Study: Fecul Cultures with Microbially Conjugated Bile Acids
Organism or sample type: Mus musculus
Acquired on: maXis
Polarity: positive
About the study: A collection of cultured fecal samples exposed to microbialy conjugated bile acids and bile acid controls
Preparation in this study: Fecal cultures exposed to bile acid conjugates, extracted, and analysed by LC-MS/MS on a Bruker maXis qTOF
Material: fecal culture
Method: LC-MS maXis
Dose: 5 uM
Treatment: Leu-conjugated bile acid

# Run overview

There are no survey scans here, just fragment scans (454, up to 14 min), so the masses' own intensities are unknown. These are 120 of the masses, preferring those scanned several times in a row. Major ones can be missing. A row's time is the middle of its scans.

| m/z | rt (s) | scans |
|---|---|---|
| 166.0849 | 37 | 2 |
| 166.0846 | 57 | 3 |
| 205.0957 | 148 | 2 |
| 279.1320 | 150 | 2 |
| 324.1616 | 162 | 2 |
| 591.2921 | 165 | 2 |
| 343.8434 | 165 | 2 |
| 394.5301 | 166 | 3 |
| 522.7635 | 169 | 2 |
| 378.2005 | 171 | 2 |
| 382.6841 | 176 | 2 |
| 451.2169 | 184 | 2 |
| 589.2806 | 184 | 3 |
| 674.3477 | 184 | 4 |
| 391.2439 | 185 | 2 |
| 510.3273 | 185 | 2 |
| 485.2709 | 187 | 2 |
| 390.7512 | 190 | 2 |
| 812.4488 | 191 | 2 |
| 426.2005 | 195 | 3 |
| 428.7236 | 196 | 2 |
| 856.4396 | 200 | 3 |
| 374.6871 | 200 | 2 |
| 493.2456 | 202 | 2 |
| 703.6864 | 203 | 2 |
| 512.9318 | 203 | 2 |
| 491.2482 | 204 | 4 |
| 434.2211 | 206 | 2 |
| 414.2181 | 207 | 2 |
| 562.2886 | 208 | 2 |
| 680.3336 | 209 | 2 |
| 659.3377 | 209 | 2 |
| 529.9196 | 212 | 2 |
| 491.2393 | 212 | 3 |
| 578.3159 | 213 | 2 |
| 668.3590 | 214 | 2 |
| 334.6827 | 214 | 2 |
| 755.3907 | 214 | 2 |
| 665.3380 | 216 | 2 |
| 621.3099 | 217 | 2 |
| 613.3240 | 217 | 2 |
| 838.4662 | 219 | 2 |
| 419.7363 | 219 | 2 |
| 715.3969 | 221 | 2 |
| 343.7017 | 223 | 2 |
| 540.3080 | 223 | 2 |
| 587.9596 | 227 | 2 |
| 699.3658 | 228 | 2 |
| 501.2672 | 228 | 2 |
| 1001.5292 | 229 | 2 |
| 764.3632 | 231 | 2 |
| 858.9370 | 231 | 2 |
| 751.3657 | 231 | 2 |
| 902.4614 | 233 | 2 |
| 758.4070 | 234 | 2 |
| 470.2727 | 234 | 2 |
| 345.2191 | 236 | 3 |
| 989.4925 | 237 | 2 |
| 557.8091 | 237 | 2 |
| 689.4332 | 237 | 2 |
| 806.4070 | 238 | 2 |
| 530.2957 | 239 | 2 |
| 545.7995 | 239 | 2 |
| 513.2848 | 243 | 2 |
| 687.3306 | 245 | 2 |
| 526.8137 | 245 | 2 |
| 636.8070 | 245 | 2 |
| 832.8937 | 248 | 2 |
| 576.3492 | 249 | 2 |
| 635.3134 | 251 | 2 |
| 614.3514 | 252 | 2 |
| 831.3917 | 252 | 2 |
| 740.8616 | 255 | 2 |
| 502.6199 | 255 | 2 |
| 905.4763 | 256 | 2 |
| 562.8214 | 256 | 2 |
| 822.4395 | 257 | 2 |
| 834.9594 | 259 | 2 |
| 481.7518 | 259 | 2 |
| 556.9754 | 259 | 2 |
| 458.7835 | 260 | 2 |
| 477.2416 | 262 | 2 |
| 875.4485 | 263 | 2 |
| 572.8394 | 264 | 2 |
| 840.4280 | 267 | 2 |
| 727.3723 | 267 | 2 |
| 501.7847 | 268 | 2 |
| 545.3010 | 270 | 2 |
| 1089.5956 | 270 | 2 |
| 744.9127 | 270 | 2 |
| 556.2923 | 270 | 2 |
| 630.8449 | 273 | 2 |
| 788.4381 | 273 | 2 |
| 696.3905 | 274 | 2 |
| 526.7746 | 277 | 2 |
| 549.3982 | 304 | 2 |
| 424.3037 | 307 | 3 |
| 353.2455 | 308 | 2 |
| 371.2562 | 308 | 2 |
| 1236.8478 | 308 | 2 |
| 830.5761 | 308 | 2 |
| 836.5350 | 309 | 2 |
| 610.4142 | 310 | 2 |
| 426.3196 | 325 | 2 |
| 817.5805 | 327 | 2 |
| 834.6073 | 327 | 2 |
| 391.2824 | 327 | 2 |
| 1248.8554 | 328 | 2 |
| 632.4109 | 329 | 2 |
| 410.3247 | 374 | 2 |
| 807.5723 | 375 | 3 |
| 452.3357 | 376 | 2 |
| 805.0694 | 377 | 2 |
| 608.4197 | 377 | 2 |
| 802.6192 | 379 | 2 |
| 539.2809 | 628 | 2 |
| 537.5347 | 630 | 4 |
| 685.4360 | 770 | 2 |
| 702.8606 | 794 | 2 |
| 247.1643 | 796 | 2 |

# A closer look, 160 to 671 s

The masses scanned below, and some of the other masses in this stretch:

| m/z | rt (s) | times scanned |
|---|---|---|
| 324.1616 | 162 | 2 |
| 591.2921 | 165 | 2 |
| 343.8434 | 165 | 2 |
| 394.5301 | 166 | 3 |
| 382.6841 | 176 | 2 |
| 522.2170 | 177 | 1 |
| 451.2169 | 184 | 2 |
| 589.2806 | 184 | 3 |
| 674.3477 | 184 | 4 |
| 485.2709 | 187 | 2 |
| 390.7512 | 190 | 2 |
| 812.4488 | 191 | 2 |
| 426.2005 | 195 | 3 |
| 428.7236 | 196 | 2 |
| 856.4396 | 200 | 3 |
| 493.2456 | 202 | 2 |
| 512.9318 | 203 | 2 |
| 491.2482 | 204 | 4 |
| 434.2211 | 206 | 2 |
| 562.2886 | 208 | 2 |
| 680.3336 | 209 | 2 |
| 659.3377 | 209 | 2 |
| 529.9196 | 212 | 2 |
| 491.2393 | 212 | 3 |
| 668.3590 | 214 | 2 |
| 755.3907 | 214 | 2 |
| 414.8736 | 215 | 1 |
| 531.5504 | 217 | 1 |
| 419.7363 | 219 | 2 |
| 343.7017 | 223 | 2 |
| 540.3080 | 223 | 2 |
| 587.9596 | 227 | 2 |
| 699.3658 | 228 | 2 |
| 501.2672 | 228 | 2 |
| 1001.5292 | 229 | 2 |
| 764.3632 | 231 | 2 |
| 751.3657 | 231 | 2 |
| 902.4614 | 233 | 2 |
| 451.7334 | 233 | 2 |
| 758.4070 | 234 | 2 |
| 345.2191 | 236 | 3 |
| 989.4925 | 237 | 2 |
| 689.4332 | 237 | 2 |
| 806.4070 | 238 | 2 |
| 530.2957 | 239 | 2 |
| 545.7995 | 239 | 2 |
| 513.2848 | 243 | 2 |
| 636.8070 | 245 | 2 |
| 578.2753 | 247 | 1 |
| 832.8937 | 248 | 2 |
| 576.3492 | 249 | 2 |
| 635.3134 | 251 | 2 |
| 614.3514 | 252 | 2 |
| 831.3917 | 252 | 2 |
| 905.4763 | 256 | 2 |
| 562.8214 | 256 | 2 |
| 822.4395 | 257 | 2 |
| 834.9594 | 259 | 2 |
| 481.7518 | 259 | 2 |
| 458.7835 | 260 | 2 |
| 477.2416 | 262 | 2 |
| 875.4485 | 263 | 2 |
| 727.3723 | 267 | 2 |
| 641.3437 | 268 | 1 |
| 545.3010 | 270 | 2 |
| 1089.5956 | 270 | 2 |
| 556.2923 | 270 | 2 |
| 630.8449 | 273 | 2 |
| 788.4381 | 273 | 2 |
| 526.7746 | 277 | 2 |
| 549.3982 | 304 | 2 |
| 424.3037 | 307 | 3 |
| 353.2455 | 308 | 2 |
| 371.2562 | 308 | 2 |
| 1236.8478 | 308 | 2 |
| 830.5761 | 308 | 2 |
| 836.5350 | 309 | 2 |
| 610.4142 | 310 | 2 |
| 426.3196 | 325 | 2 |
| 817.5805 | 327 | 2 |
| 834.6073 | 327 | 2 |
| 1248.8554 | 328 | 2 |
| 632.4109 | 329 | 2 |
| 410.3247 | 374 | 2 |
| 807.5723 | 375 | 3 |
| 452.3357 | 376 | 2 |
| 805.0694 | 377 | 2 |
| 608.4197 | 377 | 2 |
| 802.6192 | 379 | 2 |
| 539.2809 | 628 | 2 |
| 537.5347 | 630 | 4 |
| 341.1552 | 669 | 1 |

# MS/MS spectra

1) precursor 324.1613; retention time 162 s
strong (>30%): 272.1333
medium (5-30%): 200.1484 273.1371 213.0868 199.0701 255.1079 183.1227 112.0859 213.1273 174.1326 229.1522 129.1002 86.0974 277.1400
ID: Fragments with one fitting formula: 174.1326 C6H16N5O+, 112.0859 C5H10N3+. No confident formula. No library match.

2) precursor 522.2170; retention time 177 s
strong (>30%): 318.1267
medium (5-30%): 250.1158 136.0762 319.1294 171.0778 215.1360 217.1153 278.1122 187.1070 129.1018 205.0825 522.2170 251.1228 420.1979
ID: Fragments with one fitting formula: 129.1018 C6H13N2O+. No confident formula. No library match.

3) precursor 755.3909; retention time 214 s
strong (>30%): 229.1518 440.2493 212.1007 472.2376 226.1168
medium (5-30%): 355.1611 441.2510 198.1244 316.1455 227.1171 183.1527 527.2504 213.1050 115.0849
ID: Likely formula C33H54N8O12 ([M+H]+, ion C33H55N8O12+).
Peak formulas, by exact mass:
  m/z 115.0849 C5H11N2O+
  m/z 212.1007 C9H14N3O3+
  m/z 226.1168 C10H16N3O3+
  m/z 227.1171 C14H15N2O+

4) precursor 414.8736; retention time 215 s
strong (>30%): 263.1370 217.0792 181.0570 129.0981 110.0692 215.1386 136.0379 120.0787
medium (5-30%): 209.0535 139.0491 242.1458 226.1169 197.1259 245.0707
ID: Fragments with one fitting formula: 139.0491 C6H7N2O2+. No confident formula. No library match.

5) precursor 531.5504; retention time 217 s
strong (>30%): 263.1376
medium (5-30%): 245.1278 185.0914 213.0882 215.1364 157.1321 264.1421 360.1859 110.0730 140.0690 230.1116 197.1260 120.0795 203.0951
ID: Fragments with one fitting formula: 120.0795 C8H10N+. No confident formula. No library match.

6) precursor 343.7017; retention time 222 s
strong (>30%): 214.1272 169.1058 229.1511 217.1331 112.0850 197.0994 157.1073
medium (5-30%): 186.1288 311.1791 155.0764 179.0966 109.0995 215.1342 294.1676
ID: Fragments with one fitting formula: 109.0995 C8H13+. No confident formula. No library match.

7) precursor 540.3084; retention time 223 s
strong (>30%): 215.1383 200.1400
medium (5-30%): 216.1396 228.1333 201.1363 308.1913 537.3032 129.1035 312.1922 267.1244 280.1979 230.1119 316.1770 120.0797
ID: Fragments with one fitting formula: 120.0797 C8H10N+. No confident formula. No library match.

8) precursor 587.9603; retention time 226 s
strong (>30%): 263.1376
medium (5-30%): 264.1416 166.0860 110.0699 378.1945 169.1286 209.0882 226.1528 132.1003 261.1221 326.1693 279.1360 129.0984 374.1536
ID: Fragments with one fitting formula: 166.0860 C9H12NO2+, 110.0699 C5H8N3+. No confident formula. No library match.

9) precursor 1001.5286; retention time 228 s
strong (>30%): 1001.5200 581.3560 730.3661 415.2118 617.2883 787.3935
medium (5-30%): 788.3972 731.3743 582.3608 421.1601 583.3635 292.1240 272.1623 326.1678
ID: [M+H]+ of C47H72N10O14; a weak lead is CC(C)CC(NC(=O)C(NC(=O)C1CCCN1C(=O)C(CCC(=O)O)NC(=O)C(CCC(N)=O)NC(=O)C(N)Cc1ccc(O)cc1)C(C)C)C(=O)NCC(=O)N1CCCC1C(=O)NC(C(=O)O)C(C)C or something close to it. This scan alone may not settle the call.
Chance of each structure for C47H72N10O14 [M+H]+:
  0.31 CC(C)CC(NC(=O)C(NC(=O)C1CCCN1C(=O)C(CCC(=O)O)NC(=O)C(CCC(N)=O)NC(=O)C(N)Cc1ccc(O)cc1)C(C)C)C(=O)NCC(=O)N1CCCC1C(=O)NC(C(=O)O)C(C)C
  0.69 not listed
Peak formulas, by exact mass:
  m/z 272.1623 C17H22NO2+
  m/z 1001.5200 C47H73N10O14+ (precursor)

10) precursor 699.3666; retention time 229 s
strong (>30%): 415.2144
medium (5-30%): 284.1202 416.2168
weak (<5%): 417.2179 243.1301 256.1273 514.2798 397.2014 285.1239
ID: No confident formula. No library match.

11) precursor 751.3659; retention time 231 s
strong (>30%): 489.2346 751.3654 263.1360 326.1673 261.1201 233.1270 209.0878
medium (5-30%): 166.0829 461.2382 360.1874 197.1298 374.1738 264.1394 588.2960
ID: [M+H]+ of C38H50N6O10; probably CC(C)C(NC(=O)C1CCCN1C(=O)C(N)Cc1ccc(O)cc1)C(=O)NC(CCC(=O)O)C(=O)N1CCCC1C(=O)NC(Cc1ccccc1)C(=O)O or a near isomer.
Peak formulas, by exact mass:
  m/z 233.1270 C13H17N2O2+
  m/z 489.2346 C29H33N2O5+
  m/z 751.3654 C38H51N6O10+ (precursor)

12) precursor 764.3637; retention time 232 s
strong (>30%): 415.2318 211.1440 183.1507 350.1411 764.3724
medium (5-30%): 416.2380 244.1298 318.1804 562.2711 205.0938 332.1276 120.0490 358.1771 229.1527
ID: Tentative composition C35H54N7O10S+.
Chance of each structure for C35H53N7O10S [M+H]+:
  0.11 CC(C)CC(NC(=O)C1CCCN1C(=O)C(CCS(C)=O)NC(=O)C(NC(=O)C(N)C(C)O)C(C)O)C(=O)NC(Cc1c[nH]c2ccccc12)C(=O)O (in silico)
  0.04 CCC(C)C(NC(=O)C1CCCN1C(=O)C(CCS(C)=O)NC(=O)C(NC(=O)C(N)C(C)O)C(C)O)C(=O)NC(Cc1c[nH]c2ccccc12)C(=O)O (in silico)
  0.85 not listed
Peak formulas, by exact mass:
  m/z 229.1527 C11H21N2O3+

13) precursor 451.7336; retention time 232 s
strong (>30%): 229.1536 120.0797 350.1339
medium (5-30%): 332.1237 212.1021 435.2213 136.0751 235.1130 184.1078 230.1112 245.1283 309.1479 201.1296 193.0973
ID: Fragments with one fitting formula: 136.0751 C8H10NO+, 120.0797 C8H10N+. No confident formula. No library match.

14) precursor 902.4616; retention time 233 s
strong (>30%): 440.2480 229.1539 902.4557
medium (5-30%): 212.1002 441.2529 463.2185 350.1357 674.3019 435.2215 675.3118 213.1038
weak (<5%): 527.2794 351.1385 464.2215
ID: [M+H]+ of C42H63N9O13; a weak lead is CCC(C)C(NC(=O)C1CCCN1C(=O)C(CC(N)=O)NC(=O)C1CCCN1C(=O)C(NC(=O)C(CC(=O)O)NC(=O)C(CO)NC(=O)C(N)Cc1ccccc1)C(C)CC)C(=O)O or something close to it. Class: Peptidomimetics.
Chance of each structure for C42H63N9O13 [M+H]+:
  0.28 CCC(C)C(NC(=O)C1CCCN1C(=O)C(CC(N)=O)NC(=O)C1CCCN1C(=O)C(NC(=O)C(CC(=O)O)NC(=O)C(CO)NC(=O)C(N)Cc1ccccc1)C(C)CC)C(=O)O
  0.72 not listed
Peak formulas, by exact mass:
  m/z 229.1539 C11H21N2O3+
  m/z 902.4557 C42H64N9O13+ (precursor)

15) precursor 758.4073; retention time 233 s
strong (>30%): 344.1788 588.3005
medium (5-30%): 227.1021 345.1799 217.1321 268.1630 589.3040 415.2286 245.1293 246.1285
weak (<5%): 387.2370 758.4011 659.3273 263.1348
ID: Likely formula C37H55N7O10 ([M+H]+, ion C37H56N7O10+). Class: Carboxylic acids and derivatives.
Chance of each structure for C37H55N7O10 [M+H]+:
  0.22 CC(NC(=O)C(N)C(C)C)C(=O)N1CCCC1C(=O)NC(Cc1ccccc1)C(=O)N1CCCC1C(=O)NC(CCC(=O)O)C(=O)NC(C(=O)O)C(C)C (in silico)
  0.78 not listed
Peak formulas, by exact mass:
  m/z 217.1321 C13H17N2O+
  m/z 245.1293 C19H17+
  m/z 246.1285 C7H16N7O3+
  m/z 268.1630 C13H22N3O3+
  m/z 758.4011 C37H56N7O10+ (precursor)

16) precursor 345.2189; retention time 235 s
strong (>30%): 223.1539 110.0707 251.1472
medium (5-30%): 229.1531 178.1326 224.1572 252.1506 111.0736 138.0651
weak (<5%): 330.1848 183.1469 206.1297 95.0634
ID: Reads as magnesium adduct ion (MgC13H34N2O5Na+).

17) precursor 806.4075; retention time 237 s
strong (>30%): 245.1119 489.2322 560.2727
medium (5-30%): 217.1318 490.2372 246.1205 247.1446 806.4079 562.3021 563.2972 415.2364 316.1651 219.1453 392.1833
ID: [M+H]+ of C41H55N7O10; a weak lead is CC(NC(=O)C(NC(=O)C(N)Cc1ccccc1)C(C)C)C(=O)N1CCCC1C(=O)NC(Cc1ccccc1)C(=O)N1CCCC1C(=O)NC(CCC(=O)O)C(=O)O or something close to it. Class: Carboxylic acids and derivatives.
Peak formulas, by exact mass:
  m/z 217.1318 C13H17N2O+
  m/z 560.2727 C32H38N3O6+
  m/z 806.4079 C41H56N7O10+ (precursor)

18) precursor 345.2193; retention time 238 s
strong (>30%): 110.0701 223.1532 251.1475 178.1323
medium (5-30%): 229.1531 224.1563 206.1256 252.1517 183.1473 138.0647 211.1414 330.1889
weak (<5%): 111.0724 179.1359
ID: Reads as magnesium adduct ion (MgC13H34N2O5Na+).

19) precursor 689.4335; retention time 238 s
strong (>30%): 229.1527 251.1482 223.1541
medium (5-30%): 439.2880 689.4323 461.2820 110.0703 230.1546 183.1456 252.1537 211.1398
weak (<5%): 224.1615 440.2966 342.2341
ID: [M+H]+ of C34H56N8O7; a weak lead is CC(C)CC(NC(=O)C1CCCN1C(=O)C(CC(C)C)NC(=O)C1CCCN1C(=O)C(CC(C)C)NC(=O)C(N)Cc1cnc[nH]1)C(=O)O or something close to it.
Chance of each structure for C34H56N8O7 [M+H]+:
  0.31 CC(C)CC(NC(=O)C1CCCN1C(=O)C(CC(C)C)NC(=O)C1CCCN1C(=O)C(CC(C)C)NC(=O)C(N)Cc1cnc[nH]1)C(=O)O
  0.04 CC(C)CC(N)C(=O)NC(Cc1cnc[nH]1)C(=O)NC(CC(C)C)C(=O)N1CCCC1C(=O)NC(CC(C)C)C(=O)N1CCCC1C(=O)O
  0.65 not listed
Peak formulas, by exact mass:
  m/z 110.0703 C5H8N3+
  m/z 223.1541 C11H19N4O+
  m/z 229.1527 C11H21N2O3+
  m/z 689.4323 C34H57N8O7+ (precursor)

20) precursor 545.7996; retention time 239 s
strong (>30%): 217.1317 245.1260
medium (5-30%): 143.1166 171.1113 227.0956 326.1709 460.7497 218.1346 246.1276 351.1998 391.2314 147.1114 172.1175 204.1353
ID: Fragments with one fitting formula: 147.1114 C6H15N2O2+. No confident formula. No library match.

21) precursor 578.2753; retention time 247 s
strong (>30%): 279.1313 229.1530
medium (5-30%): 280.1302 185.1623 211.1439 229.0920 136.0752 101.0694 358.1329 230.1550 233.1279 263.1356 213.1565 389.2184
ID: Fragments with one fitting formula: 136.0752 C8H10NO+, 101.0694 C4H9N2O+. No confident formula. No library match.

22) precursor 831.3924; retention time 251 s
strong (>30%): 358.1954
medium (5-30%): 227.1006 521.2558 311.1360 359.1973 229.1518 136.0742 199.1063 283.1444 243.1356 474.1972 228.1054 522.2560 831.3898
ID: [M+H]+ of C43H54N6O11; a weak lead is CC(C)CC(NC(=O)C(CCC(=O)O)NC(=O)C1CCCN1C(=O)C(Cc1ccc(O)cc1)NC(=O)C(Cc1ccccc1)NC(=O)C(N)Cc1ccc(O)cc1)C(=O)O or something close to it. Class: Polypeptides.
Chance of each structure for C43H54N6O11 [M+H]+:
  0.38 CC(C)CC(NC(=O)C(CCC(=O)O)NC(=O)C1CCCN1C(=O)C(Cc1ccc(O)cc1)NC(=O)C(Cc1ccccc1)NC(=O)C(N)Cc1ccc(O)cc1)C(=O)O
  0.62 not listed
Peak formulas, by exact mass:
  m/z 136.0742 C8H10NO+
  m/z 199.1063 C9H15N2O3+
  m/z 227.1006 C10H15N2O4+
  m/z 243.1356 C16H19O2+
  m/z 283.1444 C22H19+
  m/z 311.1360 C18H19N2O3+
  m/z 358.1954 C16H28N3O6+
  m/z 522.2560 C29H36N3O6+
  m/z 831.3898 C43H55N6O11+ (precursor)

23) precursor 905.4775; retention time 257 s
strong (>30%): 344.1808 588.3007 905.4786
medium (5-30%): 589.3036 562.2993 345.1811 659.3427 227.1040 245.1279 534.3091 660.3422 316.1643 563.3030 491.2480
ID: [M+H]+ of C46H64N8O11; a weak lead is CC(NC(=O)C(NC(=O)C(N)Cc1ccccc1)C(C)C)C(=O)N1CCCC1C(=O)NC(Cc1ccccc1)C(=O)N1CCCC1C(=O)NC(CCC(=O)O)C(=O)NC(C(=O)O)C(C)C or something close to it. This scan alone may not settle the call.
Peak formulas, by exact mass:
  m/z 227.1040 C15H15O2+
  m/z 245.1279 C14H17N2O2+
  m/z 316.1643 C17H22N3O3+
  m/z 905.4786 C46H65N8O11+ (precursor)

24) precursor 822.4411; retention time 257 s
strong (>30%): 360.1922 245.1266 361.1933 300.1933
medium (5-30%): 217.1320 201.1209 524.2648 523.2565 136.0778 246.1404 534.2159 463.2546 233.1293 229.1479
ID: Likely formula C42H59N7O10 ([M+H]+, ion C42H60N7O10+). This scan alone may not settle the call.
Chance of each structure for C42H59N7O10 [M+H]+:
  0.08 CC(C)CC(NC(=O)C(N)CO)C(=O)NC(C(=O)NC(Cc1ccc(O)cc1)C(=O)N1CCCC1C(=O)NC(Cc1ccccc1)C(=O)N1CCCC1C(=O)O)C(C)C (in silico)
  0.03 CCC(C)C(NC(=O)C(N)CO)C(=O)NC(C(=O)NC(Cc1ccc(O)cc1)C(=O)N1CCCC1C(=O)NC(Cc1ccccc1)C(=O)N1CCCC1C(=O)O)C(C)C (in silico)
  0.89 not listed
Peak formulas, by exact mass:
  m/z 201.1209 C9H17N2O3+
  m/z 217.1320 C13H17N2O+
  m/z 245.1266 C14H17N2O2+
  m/z 300.1933 C19H26NO2+
  m/z 523.2565 C33H35N2O4+
  m/z 534.2159 C24H32N5O9+

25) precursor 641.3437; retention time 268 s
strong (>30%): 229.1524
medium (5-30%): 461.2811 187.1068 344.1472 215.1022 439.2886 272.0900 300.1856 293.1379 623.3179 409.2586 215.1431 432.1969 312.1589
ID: Losses from the precursor: C6H12O6 to 461.2811. No confident formula. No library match.

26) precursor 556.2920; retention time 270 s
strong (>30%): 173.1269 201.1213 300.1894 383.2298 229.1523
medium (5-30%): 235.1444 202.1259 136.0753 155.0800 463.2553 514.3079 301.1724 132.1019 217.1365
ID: Fragments with one fitting formula: 136.0753 C8H10NO+. No confident formula. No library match.

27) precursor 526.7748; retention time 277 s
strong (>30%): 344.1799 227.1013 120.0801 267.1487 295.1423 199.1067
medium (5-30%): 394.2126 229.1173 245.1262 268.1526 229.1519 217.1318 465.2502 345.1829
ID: Fragments with one fitting formula: 120.0801 C8H10N+. No confident formula. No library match.

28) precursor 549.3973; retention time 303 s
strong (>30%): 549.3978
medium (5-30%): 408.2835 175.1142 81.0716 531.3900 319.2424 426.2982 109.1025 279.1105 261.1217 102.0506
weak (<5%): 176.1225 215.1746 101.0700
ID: [M+H]+ of C30H52N4O5; probably Arg-UDCA, CC(CCC(=O)NC(CCCNC(=N)N)C(=O)O)C1CCC2C3C(O)CC4CC(O)CCC4(C)C3CCC12C or a near isomer. Class: Steroids and steroid derivatives. This scan alone may not settle the call.
Chance of each structure for C30H52N4O5 [M+H]+:
  0.21 Arg-UDCA, CC(CCC(=O)NC(CCCNC(=N)N)C(=O)O)C1CCC2C3C(O)CC4CC(O)CCC4(C)C3CCC12C
  0.07 Arg-DCA, CC(CCC(=O)NC(CCCNC(=N)N)C(=O)O)C1CCC2C3CCC4CC(O)CCC4(C)C3CC(O)C12C
  0.03 Arg-HDCA, CC(CCC(=O)NC(CCCNC(=N)N)C(=O)O)C1CCC2C3CC(O)C4CC(O)CCC4(C)C3CCC12C (in silico)
  0.69 not listed
Peak formulas, by exact mass:
  m/z 101.0700 C4H9N2O+
  m/z 215.1746 C11H23N2O2+
  m/z 261.1217 C14H17N2O3+
  m/z 279.1105 C17H15N2O2+
  m/z 408.2835 C22H38N3O4+
  m/z 426.2982 C27H40NO3+
  m/z 549.3978 C30H53N4O5+ (precursor)

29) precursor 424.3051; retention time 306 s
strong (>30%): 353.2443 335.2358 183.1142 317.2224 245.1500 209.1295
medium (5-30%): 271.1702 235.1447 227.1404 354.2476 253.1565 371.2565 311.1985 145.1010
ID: [M+NH4]+ of C24H38O5; best candidate, uncertain: 7-Ketodeoxycholic acid, CC(CCC(=O)O)C1CCC2C3C(=O)CC4CC(O)CCC4(C)C3CC(O)C12C.

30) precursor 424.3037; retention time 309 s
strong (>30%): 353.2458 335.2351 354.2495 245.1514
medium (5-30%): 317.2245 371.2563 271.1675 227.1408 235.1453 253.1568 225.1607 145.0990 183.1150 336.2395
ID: [M+NH4]+ of C24H38O5; best candidate, uncertain: 7-Ketodeoxycholic acid, CC(CCC(=O)O)C1CCC2C3C(=O)CC4CC(O)CCC4(C)C3CC(O)C12C. Class: Steroids and steroid derivatives.
Chance of each structure for C24H38O5 [M+NH4]+:
  0.65 7-Ketodeoxycholic acid, CC(CCC(=O)O)C1CCC2C3C(=O)CC4CC(O)CCC4(C)C3CC(O)C12C
  0.35 not listed
Peak formulas, by exact mass:
  m/z 183.1150 C14H15+
  m/z 227.1408 C16H19O+
  m/z 335.2351 C24H31O+
  m/z 353.2458 C24H33O2+
  m/z 371.2563 C24H35O3+

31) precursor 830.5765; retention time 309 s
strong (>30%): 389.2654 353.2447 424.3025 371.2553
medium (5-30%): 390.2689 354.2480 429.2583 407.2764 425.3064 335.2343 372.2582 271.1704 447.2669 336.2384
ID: Elutes with scan 29, and the two masses fit one molecule, C24H38O5, as [M+NH4]+ there and [2M+NH4]+ here. Without that clue: [2M+NH4]+ of C24H38O5; best candidate, uncertain: 3-alpha-7-beta-12-keto, CC(CCC(=O)O)C1CCC2C3C(O)CC4CC(O)CCC4(C)C3CC(=O)C12C. Another ion of the same compound would help confirm this.
Peak formulas, by exact mass:
  m/z 335.2343 C24H31O+
  m/z 353.2447 C24H33O2+
  m/z 371.2553 C24H35O3+
  m/z 389.2654 C24H37O4+
  m/z 407.2764 C24H39O5+
  m/z 424.3025 C24H42NO5+
  m/z 429.2583 C26H37O5+
  m/z 447.2669 C33H35O+

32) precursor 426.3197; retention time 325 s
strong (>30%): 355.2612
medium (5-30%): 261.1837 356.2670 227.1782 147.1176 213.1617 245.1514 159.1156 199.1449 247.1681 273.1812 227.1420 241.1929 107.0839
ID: [M+NH4]+ of C24H40O5; probably cholic acid, CC(CCC(=O)O)C1CCC2C3C(O)CC4CC(O)CCC4(C)C3CC(O)C12C or a near isomer. Class: Steroids and steroid derivatives.
Chance of each structure for C24H40O5 [M+NH4]+:
  0.38 cholic acid, CC(CCC(=O)O)C1CCC2C3C(O)CC4CC(O)CCC4(C)C3CC(O)C12C
  0.09 Muricholic acid, CC(CCC(=O)O)C1CCC2C3C(O)C(O)C4CC(O)CCC4(C)C3CCC12C
  0.05 avicholic acid, CC(CCC(=O)O)C1C(O)CC2C3C(O)CC4CC(O)CCC4(C)C3CCC21C
  0.05 CC(CCC(=O)O)C1CC2C3C(O)CC4CC(O)CCC4(C)C3CC(O)C2(C)C1
  0.04 1,3,12-Trihydroxycholan-24-oic acid, CC(CCC(=O)O)C1CCC2C3CCC4CC(O)CC(O)C4(C)C3CC(O)C12C
  0.39 not listed
Peak formulas, by exact mass:
  m/z 107.0839 C8H11+
  m/z 159.1156 C12H15+
  m/z 213.1617 C16H21+
  m/z 227.1420 C16H19O+
  m/z 227.1782 C17H23+
  m/z 355.2612 C24H35O2+

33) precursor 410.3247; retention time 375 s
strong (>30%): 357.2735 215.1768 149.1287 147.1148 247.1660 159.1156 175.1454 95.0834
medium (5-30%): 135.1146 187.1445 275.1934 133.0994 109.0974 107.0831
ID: Likely formula C24H40O4 ([M+NH4]+, ion C24H44NO4+). Much of the strong signal is not assigned to this ion.

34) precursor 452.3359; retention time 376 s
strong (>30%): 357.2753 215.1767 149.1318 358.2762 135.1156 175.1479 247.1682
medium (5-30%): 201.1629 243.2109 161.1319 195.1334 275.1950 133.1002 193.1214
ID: Likely formula C26H42O5 ([M+NH4]+, ion C26H46NO5+). Class: Steroids and steroid derivatives. This scan alone may not settle the call.
Chance of each structure for C26H42O5 [M+NH4]+:
  0.24 CC(=O)OC1CCC2(C)C(CCC3C2CC(O)C2(C)C(C(C)CCC(=O)O)CCC32)C1
  0.10 CC(=O)OC1CC2C(CCC3CC(O)CCC32C)C2CCC(C(C)CCC(=O)O)C12C
  0.03 CC(=O)OC1CCC2(C)C3CCC4(C)C(C(C)CCC(=O)O)CCC4C3CCC2(O)C1
  0.03 CC(=O)OC1CC2CC(O)CCC2(C)C2CCC3(C)C(C(C)CCC(=O)O)CCC3C12
  0.03 CC(=O)OC1CCC2(C)C(C1)CC(O)C1C2CCC2(C)C(C(C)CCC(=O)O)CCC12
  0.57 not listed
Peak formulas, by exact mass:
  m/z 133.1002 C10H13+
  m/z 135.1156 C10H15+
  m/z 149.1318 C11H17+
  m/z 161.1319 C12H17+
  m/z 193.1214 C12H17O2+
  m/z 201.1629 C15H21+
  m/z 215.1767 C16H23+
  m/z 247.1682 C16H23O2+
  m/z 357.2753 C24H37O2+

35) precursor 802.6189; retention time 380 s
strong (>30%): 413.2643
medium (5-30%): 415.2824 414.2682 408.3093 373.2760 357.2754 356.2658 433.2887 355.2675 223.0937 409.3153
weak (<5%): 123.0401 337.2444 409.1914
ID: Tentative composition C48H84NO8+. Another ion of the same compound would help confirm this.
Peak formulas, by exact mass:
  m/z 223.0937 C12H15O4+
  m/z 357.2754 C24H37O2+
  m/z 408.3093 C24H42NO4+
  m/z 413.2643 C26H37O4+
  m/z 415.2824 C26H39O4+

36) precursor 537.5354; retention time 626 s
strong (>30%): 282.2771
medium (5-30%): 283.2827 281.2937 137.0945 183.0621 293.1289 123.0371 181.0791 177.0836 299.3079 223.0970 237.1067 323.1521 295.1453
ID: Likely formula C34H68N2O2 ([M+H]+, ion C34H69N2O2+). This scan alone may not settle the call.
Chance of each structure for C34H68N2O2 [M+H]+:
  0.25 N-[2-(hexadecanoylamino)ethyl]hexadecanamide, CCCCCCCCCCCCCCCC(=O)NCCNC(=O)CCCCCCCCCCCCCCC
  0.03 2-hexyl-N-[2-(2-hexyldecanoylamino)ethyl]decanamide, CCCCCCCCC(CCCCCC)C(=O)NCCNC(=O)C(CCCCCC)CCCCCCCC
  0.72 not listed
Peak formulas, by exact mass:
  m/z 137.0945 C9H13O+
  m/z 281.2937 C18H37N2+
  m/z 282.2771 C18H36NO+

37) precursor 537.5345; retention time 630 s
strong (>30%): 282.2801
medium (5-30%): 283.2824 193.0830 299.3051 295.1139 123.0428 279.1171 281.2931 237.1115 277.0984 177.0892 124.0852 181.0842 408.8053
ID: Tentative composition C34H69N2O2+.

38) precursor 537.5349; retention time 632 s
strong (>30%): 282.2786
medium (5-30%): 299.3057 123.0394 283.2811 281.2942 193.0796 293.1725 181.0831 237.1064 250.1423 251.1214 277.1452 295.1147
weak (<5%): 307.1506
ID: Tentative composition C34H69N2O2+.
Chance of each structure for C34H68N2O2 [M+H]+:
  0.40 N-[2-(hexadecanoylamino)ethyl]hexadecanamide, CCCCCCCCCCCCCCCC(=O)NCCNC(=O)CCCCCCCCCCCCCCC
  0.60 not listed
Peak formulas, by exact mass:
  m/z 281.2942 C18H37N2+
  m/z 282.2786 C18H36NO+

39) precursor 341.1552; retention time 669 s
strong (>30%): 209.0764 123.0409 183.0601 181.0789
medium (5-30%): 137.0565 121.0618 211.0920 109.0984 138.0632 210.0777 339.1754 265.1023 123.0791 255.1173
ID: Tentative composition C15H26NaO7+. This spectrum alone may not be enough to confirm it.
Peak formulas, by exact mass:
  m/z 121.0618 C6H10NaO+
  m/z 123.0409 C5H8NaO2+
  m/z 123.0791 C8H11O+
  m/z 137.0565 C6H10NaO2+
  m/z 209.0764 C9H14NaO4+
  m/z 211.0920 C9H16NaO4+
  m/z 255.1173 C11H20NaO5+
  m/z 265.1023 C12H18NaO5+

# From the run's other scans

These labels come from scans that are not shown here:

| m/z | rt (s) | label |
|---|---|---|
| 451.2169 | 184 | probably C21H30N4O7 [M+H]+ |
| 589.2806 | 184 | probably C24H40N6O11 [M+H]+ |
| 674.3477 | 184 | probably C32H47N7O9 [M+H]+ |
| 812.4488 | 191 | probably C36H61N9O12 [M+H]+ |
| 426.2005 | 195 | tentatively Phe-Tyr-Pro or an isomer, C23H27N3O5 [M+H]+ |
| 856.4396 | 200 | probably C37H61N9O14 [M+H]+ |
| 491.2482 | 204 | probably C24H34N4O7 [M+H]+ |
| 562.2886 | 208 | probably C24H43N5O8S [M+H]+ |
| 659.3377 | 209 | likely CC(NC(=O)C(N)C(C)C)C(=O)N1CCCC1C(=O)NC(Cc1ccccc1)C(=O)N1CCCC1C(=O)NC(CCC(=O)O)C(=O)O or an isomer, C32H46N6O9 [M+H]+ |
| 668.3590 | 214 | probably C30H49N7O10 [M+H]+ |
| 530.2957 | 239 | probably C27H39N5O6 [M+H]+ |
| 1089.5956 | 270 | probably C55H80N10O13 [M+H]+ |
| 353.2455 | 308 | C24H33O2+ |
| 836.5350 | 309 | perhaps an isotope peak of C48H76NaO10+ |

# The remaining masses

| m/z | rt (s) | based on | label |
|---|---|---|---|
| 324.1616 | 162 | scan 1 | unknown |
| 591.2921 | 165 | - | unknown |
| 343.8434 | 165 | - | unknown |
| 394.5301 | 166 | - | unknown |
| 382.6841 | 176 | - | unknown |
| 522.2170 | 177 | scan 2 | unknown |
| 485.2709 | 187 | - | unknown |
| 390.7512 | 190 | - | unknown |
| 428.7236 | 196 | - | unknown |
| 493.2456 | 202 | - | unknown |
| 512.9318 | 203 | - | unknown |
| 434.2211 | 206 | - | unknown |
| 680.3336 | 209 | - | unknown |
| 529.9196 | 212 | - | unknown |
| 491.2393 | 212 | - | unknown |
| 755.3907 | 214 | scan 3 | probably C33H54N8O12 [M+H]+ |
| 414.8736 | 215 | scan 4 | unknown |
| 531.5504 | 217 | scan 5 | unknown |
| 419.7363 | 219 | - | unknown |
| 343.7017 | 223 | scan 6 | unknown |
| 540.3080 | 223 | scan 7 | unknown |
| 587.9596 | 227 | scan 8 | unknown |
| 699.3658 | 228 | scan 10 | unknown |
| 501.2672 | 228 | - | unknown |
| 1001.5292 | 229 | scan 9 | tentatively CC(C)CC(NC(=O)C(NC(=O)C1CCCN1C(=O)C(CCC(=O)O)NC(=O)C(CCC(N)=O)NC(=O)C(N)Cc1ccc(O)cc1)C(C)C)C(=O)NCC(=O)N1CCCC1C(=O)NC(C(=O)O)C(C)C or an isomer, C47H72N10O14 [M+H]+ |
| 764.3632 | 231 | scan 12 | tentatively C35H54N7O10S+ |
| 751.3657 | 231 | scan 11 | likely CC(C)C(NC(=O)C1CCCN1C(=O)C(N)Cc1ccc(O)cc1)C(=O)NC(CCC(=O)O)C(=O)N1CCCC1C(=O)NC(Cc1ccccc1)C(=O)O or an isomer, C38H50N6O10 [M+H]+ |
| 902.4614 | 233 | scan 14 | tentatively CCC(C)C(NC(=O)C1CCCN1C(=O)C(CC(N)=O)NC(=O)C1CCCN1C(=O)C(NC(=O)C(CC(=O)O)NC(=O)C(CO)NC(=O)C(N)Cc1ccccc1)C(C)CC)C(=O)O or an isomer, C42H63N9O13 [M+H]+ |
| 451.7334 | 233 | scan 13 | unknown |
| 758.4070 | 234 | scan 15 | probably C37H55N7O10 [M+H]+ |
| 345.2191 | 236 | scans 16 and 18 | probably a magnesium adduct ion |
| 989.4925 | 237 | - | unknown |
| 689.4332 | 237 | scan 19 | tentatively CC(C)CC(NC(=O)C1CCCN1C(=O)C(CC(C)C)NC(=O)C1CCCN1C(=O)C(CC(C)C)NC(=O)C(N)Cc1cnc[nH]1)C(=O)O or an isomer, C34H56N8O7 [M+H]+ |
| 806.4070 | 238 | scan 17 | tentatively CC(NC(=O)C(NC(=O)C(N)Cc1ccccc1)C(C)C)C(=O)N1CCCC1C(=O)NC(Cc1ccccc1)C(=O)N1CCCC1C(=O)NC(CCC(=O)O)C(=O)O or an isomer, C41H55N7O10 [M+H]+ |
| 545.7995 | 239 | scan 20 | unknown |
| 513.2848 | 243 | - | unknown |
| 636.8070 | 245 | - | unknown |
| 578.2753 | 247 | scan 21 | unknown |
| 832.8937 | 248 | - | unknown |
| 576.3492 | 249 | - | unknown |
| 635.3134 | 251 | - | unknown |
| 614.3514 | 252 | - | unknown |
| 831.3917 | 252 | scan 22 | tentatively CC(C)CC(NC(=O)C(CCC(=O)O)NC(=O)C1CCCN1C(=O)C(Cc1ccc(O)cc1)NC(=O)C(Cc1ccccc1)NC(=O)C(N)Cc1ccc(O)cc1)C(=O)O or an isomer, C43H54N6O11 [M+H]+ |
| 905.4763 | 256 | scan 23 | tentatively CC(NC(=O)C(NC(=O)C(N)Cc1ccccc1)C(C)C)C(=O)N1CCCC1C(=O)NC(Cc1ccccc1)C(=O)N1CCCC1C(=O)NC(CCC(=O)O)C(=O)NC(C(=O)O)C(C)C or an isomer, C46H64N8O11 [M+H]+ |
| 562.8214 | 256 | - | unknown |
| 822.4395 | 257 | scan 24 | probably C42H59N7O10 [M+H]+ |
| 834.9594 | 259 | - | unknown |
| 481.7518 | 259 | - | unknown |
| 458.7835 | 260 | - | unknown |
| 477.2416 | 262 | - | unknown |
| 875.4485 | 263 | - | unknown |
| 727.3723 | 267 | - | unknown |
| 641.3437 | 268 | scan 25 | unknown |
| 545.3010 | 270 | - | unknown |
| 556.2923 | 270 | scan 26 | unknown |
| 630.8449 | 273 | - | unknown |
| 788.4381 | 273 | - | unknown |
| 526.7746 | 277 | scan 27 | unknown |
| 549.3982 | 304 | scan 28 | likely Arg-UDCA or an isomer, C30H52N4O5 [M+H]+ |
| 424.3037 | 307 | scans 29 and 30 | tentatively 7-Ketodeoxycholic acid, C24H38O5 [M+NH4]+ |
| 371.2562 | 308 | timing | probably [M+H-2H2O]+ of the molecule that gives 424.3037 (tentatively 7-Ketodeoxycholic acid) |
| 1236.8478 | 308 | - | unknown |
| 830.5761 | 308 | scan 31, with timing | tentatively 3-alpha-7-beta-12-keto, C24H38O5 [2M+NH4]+, though it may just be [2M+NH4]+ of the molecule that gives 424.3037 (tentatively 7-Ketodeoxycholic acid) |
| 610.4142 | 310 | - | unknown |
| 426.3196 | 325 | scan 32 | likely cholic acid or an isomer, C24H40O5 [M+NH4]+ |
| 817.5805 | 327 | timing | probably [2M+H]+ of the molecule that gives 426.3196 (likely cholic acid or an isomer) |
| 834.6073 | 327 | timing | probably [2M+NH4]+ of the molecule that gives 426.3196 (likely cholic acid or an isomer) |
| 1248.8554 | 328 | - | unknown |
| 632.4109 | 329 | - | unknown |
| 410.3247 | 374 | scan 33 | probably C24H40O4 [M+NH4]+ (the spectrum may be mixed) |
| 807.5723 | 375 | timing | probably [2M+Na]+ of the molecule that gives 410.3247 (C24H40O4) |
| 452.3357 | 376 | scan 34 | probably C26H42O5 [M+NH4]+ |
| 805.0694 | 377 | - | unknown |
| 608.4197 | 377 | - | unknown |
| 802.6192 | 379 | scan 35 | tentatively C48H84NO8+ |
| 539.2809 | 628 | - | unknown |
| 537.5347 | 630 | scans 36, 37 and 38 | probably C34H68N2O2 [M+H]+ |
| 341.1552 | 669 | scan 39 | tentatively C15H26NaO7+ |

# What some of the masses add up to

- At 307 s, 2 masses probably come from one molecule, tentatively 7-Ketodeoxycholic acid (C24H38O5): 424.3037 [M+NH4]+ and 371.2562 [M+H-2H2O]+.
- At 325 s, 3 masses probably come from one molecule, likely cholic acid or an isomer (C24H40O5): 426.3196 [M+NH4]+, 817.5805 [2M+H]+ and 834.6073 [2M+NH4]+.
- At 374 s, 2 masses probably come from one molecule, C24H40O4: 410.3247 [M+NH4]+ and 807.5723 [2M+Na]+.